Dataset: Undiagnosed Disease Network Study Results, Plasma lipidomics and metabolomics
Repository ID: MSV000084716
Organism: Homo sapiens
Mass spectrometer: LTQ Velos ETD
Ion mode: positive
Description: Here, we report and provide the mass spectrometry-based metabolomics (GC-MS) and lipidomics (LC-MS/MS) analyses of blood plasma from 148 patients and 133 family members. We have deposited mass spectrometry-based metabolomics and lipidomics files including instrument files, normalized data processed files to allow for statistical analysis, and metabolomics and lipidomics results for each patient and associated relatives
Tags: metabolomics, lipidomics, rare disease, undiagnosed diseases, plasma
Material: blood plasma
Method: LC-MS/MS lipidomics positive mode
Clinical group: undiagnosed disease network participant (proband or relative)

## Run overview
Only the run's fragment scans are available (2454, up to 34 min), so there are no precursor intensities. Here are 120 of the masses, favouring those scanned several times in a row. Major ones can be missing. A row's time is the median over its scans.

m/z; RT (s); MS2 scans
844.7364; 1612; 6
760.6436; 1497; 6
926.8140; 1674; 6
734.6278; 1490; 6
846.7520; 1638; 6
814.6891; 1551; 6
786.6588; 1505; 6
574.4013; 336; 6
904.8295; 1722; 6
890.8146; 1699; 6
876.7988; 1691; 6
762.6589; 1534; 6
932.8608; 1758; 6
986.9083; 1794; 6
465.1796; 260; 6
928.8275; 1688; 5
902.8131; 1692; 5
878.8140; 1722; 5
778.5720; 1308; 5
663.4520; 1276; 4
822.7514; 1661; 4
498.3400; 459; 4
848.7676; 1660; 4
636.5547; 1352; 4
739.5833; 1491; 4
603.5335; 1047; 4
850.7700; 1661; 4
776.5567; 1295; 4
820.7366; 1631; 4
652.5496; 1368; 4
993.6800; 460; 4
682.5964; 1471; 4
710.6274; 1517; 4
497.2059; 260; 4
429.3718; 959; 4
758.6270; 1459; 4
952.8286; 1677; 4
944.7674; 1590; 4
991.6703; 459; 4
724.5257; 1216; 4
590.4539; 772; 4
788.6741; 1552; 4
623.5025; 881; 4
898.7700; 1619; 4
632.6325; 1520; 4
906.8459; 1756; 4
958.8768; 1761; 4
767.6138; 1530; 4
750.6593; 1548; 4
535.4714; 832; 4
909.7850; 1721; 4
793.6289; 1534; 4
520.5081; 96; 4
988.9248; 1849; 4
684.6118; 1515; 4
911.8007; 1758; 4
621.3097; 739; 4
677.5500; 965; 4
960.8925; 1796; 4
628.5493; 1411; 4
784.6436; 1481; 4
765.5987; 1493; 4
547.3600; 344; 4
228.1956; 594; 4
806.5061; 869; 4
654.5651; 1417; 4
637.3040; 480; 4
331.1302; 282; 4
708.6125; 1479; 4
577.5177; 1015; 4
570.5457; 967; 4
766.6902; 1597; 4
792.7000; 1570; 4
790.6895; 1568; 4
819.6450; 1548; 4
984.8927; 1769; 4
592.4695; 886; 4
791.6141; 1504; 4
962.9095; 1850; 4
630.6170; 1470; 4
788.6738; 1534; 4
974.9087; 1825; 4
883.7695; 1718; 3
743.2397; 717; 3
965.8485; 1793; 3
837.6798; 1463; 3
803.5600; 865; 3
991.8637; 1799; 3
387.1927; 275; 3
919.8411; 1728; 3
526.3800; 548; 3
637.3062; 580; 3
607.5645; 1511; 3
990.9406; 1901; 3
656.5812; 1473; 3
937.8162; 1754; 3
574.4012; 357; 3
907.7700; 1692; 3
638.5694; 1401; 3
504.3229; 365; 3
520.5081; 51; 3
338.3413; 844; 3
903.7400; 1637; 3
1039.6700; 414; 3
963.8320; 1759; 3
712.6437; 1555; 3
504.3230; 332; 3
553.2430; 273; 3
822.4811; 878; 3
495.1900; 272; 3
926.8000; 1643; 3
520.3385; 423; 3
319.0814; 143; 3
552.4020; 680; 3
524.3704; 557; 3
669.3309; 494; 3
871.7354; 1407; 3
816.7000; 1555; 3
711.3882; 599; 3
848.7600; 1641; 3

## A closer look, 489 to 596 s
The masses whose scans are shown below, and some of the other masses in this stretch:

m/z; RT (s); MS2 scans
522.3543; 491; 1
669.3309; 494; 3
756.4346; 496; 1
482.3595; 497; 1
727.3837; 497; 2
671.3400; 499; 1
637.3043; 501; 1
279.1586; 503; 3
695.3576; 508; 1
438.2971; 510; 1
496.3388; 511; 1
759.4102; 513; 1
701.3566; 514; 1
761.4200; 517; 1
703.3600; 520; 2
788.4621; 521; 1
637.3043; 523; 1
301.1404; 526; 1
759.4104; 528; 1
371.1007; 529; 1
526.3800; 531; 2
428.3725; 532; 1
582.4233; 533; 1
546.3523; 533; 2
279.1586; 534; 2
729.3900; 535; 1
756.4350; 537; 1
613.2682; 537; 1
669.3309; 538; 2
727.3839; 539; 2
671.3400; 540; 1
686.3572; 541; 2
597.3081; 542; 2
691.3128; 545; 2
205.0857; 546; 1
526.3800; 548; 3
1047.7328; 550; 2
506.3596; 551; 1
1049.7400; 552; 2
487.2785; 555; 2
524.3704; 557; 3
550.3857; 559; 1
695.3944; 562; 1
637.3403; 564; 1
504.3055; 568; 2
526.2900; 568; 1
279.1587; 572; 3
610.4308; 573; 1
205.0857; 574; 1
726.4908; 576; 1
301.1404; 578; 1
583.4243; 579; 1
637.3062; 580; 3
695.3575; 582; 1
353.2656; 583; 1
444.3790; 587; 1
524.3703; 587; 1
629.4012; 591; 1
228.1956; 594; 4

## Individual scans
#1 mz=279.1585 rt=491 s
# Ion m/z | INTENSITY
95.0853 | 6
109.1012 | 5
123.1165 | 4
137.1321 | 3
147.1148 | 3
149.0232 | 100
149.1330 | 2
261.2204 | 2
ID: [M+H]+ of C16H22O4; a weak lead is Dibutyl phthalate, CCCCOC(=O)c1ccccc1C(=O)OCCCC or something close to it. Confidence 0.51.
Assigned peaks:
- 95.0853 C7H11+
- 109.1012 C8H13+
- 123.1165 C9H15+
- 149.0232 C8H5O3+

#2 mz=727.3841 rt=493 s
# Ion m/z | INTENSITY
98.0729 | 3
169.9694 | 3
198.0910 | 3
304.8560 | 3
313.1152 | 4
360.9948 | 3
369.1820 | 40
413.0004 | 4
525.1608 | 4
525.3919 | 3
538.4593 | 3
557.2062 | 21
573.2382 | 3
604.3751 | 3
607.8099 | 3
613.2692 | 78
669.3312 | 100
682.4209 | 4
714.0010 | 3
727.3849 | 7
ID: Ranked ion formulas (unconfirmed): C32H59N2O16+, score 0.11. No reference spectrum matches.

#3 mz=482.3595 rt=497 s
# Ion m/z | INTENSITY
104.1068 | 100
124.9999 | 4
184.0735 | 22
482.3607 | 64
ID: Likely the lipid LPC O-16:0 (C24H52NO6P, [M+H]+). Confidence 0.84.
Assigned peaks:
- 104.1068 C5H14NO+
- 184.0735 C5H15NO4P+
- 482.3607 C24H53NO6P+ precursor

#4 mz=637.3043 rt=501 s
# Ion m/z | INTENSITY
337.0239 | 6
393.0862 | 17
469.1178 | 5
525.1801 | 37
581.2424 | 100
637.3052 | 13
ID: Losses from the precursor: C4H8 to 581.2424. Ranked ion formulas (unconfirmed): C29H49O15+, score 0.85. If right, neutral C29H48O15, [M+H]+. Assuming C29H49O15+: peaks explained: 581.2424 C25H41O15+, 525.1801 C21H33O15+, 469.1178 C17H25O15+, 393.0862 C11H21O15+. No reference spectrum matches.

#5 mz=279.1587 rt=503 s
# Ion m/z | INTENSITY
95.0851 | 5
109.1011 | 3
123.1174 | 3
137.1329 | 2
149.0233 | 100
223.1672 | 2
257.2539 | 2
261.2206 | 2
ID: [M+H]+ of C16H22O4; a weak lead is Dibutyl phthalate, CCCCOC(=O)c1ccccc1C(=O)OCCCC or something close to it. Confidence 0.52. Class: Benzene and substituted derivatives.
Assigned peaks:
- 95.0851 C7H11+
- 149.0233 C8H5O3+

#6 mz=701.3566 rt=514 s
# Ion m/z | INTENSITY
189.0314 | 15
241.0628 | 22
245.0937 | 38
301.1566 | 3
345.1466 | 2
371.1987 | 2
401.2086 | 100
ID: Ion formula probably C35H59O10P2+. Confidence 0.75.
Assigned peaks:
- 189.0314 C7H10O4P+
- 241.0628 C11H14O4P+
- 245.0937 C11H18O4P+
- 401.2086 C20H34O6P+

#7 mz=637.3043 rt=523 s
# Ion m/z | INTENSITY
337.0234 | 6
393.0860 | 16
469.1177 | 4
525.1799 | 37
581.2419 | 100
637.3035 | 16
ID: Losses from the precursor: C4H8 to 581.2419. Ranked ion formulas (unconfirmed): C29H49O15+, score 0.86. If right, neutral C29H48O15, [M+H]+. Assuming C29H49O15+: fragment formulas: 581.2419 C25H41O15+, 525.1799 C21H33O15+, 469.1177 C17H25O15+, 393.0860 C11H21O15+. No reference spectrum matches.

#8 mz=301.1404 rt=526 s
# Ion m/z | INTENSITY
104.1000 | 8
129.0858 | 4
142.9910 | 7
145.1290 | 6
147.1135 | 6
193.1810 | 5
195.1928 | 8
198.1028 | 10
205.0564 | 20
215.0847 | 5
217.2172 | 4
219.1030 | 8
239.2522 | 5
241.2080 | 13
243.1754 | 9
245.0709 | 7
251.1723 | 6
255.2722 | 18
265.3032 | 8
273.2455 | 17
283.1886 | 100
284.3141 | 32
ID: Ion formula probably C16H22NaO4+. This scan alone may not settle the call. Much of the strong signal is not assigned to this ion.

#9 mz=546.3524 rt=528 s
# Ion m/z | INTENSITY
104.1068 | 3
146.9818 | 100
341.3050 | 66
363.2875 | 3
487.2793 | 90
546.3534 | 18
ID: Likely the lipid LPC 18:0 (C26H54NO7P, [M+Na]+). Confidence 0.74.
Assigned peaks:
- 146.9818 C2H5NaO4P+
- 341.3050 C21H41O3+
- 487.2793 C23H45NaO7P+
- 546.3534 C26H54NNaO7P+ precursor

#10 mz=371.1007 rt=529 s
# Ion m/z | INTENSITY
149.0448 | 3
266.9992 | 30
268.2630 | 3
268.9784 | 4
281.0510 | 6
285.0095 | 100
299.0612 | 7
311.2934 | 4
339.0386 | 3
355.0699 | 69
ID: Reads as siloxane background ion. This scan alone may not settle the call. Confidence 0.93.

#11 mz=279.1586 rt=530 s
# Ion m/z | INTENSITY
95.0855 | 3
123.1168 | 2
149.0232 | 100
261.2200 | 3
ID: [M+H]+ of C16H22O4; a weak lead is Dibutyl phthalate, CCCCOC(=O)c1ccccc1C(=O)OCCCC or something close to it. Confidence 0.51. Class: Benzene and substituted derivatives.
Assigned peaks:
- 149.0232 C8H5O3+

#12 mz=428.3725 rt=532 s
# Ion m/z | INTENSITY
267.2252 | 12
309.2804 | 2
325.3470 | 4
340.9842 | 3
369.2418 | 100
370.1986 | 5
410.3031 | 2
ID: Ion formula probably C25H50NO4+. Much of the strong signal is not assigned to this ion.

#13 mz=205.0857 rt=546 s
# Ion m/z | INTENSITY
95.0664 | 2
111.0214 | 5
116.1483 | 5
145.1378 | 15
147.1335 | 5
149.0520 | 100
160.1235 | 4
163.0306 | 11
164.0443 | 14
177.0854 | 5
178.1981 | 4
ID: Ion formula C12H13O3+; adduct and structure open. This scan alone may not settle the call. Much of the strong signal is not assigned to this ion.

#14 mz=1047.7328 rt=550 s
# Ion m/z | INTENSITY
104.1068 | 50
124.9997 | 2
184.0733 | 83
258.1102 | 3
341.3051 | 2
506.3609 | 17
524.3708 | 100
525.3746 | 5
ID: Ion formula C52H109N2O14P2+; adduct and structure open. Confidence 0.99.
Assigned peaks:
- 104.1068 C5H14NO+
- 184.0733 C5H15NO4P+

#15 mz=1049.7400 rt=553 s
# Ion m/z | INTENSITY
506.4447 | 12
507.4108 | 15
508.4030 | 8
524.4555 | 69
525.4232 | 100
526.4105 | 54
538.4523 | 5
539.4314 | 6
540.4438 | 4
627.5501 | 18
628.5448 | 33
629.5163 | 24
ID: Ion formula C52H109N2O14P2+; adduct and structure open. What was isolated is the M+2 isotope of that ion.

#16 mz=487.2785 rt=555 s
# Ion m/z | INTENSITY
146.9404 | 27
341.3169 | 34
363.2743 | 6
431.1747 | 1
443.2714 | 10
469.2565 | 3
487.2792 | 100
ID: Ion formula probably C23H45NaO7P+. This scan alone may not settle the call.

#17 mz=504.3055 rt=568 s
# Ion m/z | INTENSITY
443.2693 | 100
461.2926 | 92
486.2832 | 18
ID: Ion formula C23H48NNaO7P+; adduct and structure open. This scan alone may not settle the call. Much of the strong signal is not assigned to this ion.

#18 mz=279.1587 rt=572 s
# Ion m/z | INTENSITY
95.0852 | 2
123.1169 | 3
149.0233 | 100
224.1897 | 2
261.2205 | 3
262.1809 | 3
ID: [M+H]+ of C16H22O4; a weak lead is Dibutyl phthalate, CCCCOC(=O)c1ccccc1C(=O)OCCCC or something close to it. Confidence 0.51. Class: Benzene and substituted derivatives.
Assigned peaks:
- 149.0233 C8H5O3+

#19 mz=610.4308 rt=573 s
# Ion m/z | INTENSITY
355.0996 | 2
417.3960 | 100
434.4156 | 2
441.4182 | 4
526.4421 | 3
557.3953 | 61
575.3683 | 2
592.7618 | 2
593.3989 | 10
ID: Ion formula probably C34H60NO8+. Confidence 0.90. Class: Prenol lipids. This scan alone may not settle the call.
Assigned peaks:
- 417.3960 C28H51NO+•

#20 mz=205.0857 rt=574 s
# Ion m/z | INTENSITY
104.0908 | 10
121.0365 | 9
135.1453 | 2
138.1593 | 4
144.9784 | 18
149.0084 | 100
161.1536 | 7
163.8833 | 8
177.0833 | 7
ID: Ion formula probably C12H13O3+. This scan alone may not settle the call. Much of the strong signal is not assigned to this ion.

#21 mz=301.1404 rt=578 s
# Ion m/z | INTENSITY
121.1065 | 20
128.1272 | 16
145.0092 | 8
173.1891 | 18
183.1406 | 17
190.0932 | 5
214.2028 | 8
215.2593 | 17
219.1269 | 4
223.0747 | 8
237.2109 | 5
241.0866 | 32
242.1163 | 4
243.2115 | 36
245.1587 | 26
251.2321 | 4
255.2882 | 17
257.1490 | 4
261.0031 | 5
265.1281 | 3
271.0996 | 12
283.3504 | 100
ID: Ion formula C16H22NaO4+; adduct and structure open. This ion alone may not settle the call. Much of the strong signal is not assigned to this ion.

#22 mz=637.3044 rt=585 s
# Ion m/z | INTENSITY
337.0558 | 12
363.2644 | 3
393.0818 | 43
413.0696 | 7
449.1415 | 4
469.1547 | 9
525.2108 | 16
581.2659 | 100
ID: Ion formula probably C33H51O8P2+. This scan alone may not settle the call.

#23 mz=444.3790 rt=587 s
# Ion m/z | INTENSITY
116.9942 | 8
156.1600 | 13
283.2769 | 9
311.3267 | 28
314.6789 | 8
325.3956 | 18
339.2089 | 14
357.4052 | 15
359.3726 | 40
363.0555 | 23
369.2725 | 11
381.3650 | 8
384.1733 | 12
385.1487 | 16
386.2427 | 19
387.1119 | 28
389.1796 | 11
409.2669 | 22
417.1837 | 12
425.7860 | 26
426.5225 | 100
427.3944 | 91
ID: Reads as siloxane background ion. This scan alone may not settle the call. Confidence 0.93.

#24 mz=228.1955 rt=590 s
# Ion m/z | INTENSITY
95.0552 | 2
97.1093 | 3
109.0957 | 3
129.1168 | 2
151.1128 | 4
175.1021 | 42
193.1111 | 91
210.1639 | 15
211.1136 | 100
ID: Ion formula probably C13H26NO2+. This scan alone may not settle the call. Much of the strong signal is not assigned to this ion.

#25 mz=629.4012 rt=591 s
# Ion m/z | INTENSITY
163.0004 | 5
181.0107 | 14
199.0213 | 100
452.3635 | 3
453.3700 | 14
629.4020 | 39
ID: Likely formula C35H58O8 ([M+Na]+, ion C35H58NaO8+). Confidence 0.95.
Assigned peaks:
- 163.0004 C6H4NaO4+
- 181.0107 C6H6NaO5+
- 199.0213 C6H8NaO6+
- 453.3700 C29H50NaO2+
- 629.4020 C35H58NaO8+ precursor
Ranked candidates for C35H58O8 [M+Na]+:
- Cc1c(C)c2c(c(C)c1OC1OC(C(=O)O)C(O)C(O)C1O)CCC(C)(CCCC(C)CCCC(C)CCCC(C)C)O2 (in silico), p=0.14
- other, p=0.86

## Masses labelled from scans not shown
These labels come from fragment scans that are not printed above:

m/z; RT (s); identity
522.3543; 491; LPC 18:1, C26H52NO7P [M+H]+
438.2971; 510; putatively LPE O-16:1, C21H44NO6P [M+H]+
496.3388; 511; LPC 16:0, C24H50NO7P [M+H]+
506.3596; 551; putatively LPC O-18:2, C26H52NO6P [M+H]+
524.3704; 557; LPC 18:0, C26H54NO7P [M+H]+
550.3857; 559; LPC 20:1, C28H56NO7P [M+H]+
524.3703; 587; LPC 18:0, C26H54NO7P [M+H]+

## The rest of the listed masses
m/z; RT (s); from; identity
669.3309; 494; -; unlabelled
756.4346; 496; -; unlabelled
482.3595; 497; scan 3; likely LPC O-16:0, C24H52NO6P [M+H]+
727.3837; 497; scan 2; unlabelled
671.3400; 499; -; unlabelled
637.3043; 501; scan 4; unlabelled
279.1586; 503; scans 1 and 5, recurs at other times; tentatively Dibutyl phthalate or an isomer, C16H22O4 [M+H]+, usually a lab contaminant (perhaps background, or a peak's tail)
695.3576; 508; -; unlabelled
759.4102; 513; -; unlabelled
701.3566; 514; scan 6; tentatively C35H59O10P2+
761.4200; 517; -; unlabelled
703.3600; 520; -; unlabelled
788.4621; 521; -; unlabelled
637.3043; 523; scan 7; unlabelled
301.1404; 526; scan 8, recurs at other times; tentatively C16H22NaO4+ (the spectrum may be mixed) (perhaps background, or a peak's tail)
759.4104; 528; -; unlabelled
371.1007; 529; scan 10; probably a siloxane background ion
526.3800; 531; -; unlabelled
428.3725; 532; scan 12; tentatively C25H50NO4+ (the spectrum may be mixed)
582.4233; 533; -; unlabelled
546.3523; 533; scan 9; likely LPC 18:0, C26H54NO7P [M+Na]+
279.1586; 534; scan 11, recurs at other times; tentatively Dibutyl phthalate or an isomer, C16H22O4 [M+H]+, usually a lab contaminant (perhaps background, or a peak's tail)
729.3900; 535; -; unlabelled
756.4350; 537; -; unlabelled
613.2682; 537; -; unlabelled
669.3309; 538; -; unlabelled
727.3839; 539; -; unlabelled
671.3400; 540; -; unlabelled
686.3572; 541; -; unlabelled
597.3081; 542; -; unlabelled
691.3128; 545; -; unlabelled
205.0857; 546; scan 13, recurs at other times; probably C12H13O3+ (the spectrum may be mixed) (perhaps background, or a peak's tail)
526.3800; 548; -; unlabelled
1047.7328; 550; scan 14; C52H109N2O14P2+
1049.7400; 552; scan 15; perhaps an isotope peak of C52H109N2O14P2+
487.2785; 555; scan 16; tentatively C23H45NaO7P+
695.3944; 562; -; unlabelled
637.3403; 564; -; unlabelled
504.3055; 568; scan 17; probably C23H48NNaO7P+ (the spectrum may be mixed)
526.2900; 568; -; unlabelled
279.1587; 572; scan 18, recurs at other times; tentatively Dibutyl phthalate or an isomer, C16H22O4 [M+H]+, usually a lab contaminant (perhaps background, or a peak's tail)
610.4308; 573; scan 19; tentatively C34H60NO8+
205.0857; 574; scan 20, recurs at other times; tentatively C12H13O3+ (the spectrum may be mixed) (perhaps background, or a peak's tail)
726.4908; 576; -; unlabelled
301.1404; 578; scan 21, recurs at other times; probably C16H22NaO4+ (the spectrum may be mixed) (perhaps background, or a peak's tail)
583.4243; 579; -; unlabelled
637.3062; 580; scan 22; tentatively C33H51O8P2+
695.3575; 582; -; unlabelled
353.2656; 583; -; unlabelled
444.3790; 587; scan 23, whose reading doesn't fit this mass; unlabelled
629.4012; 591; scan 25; probably C35H58O8 [M+Na]+
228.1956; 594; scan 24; tentatively C13H26NO2+ (the spectrum may be mixed)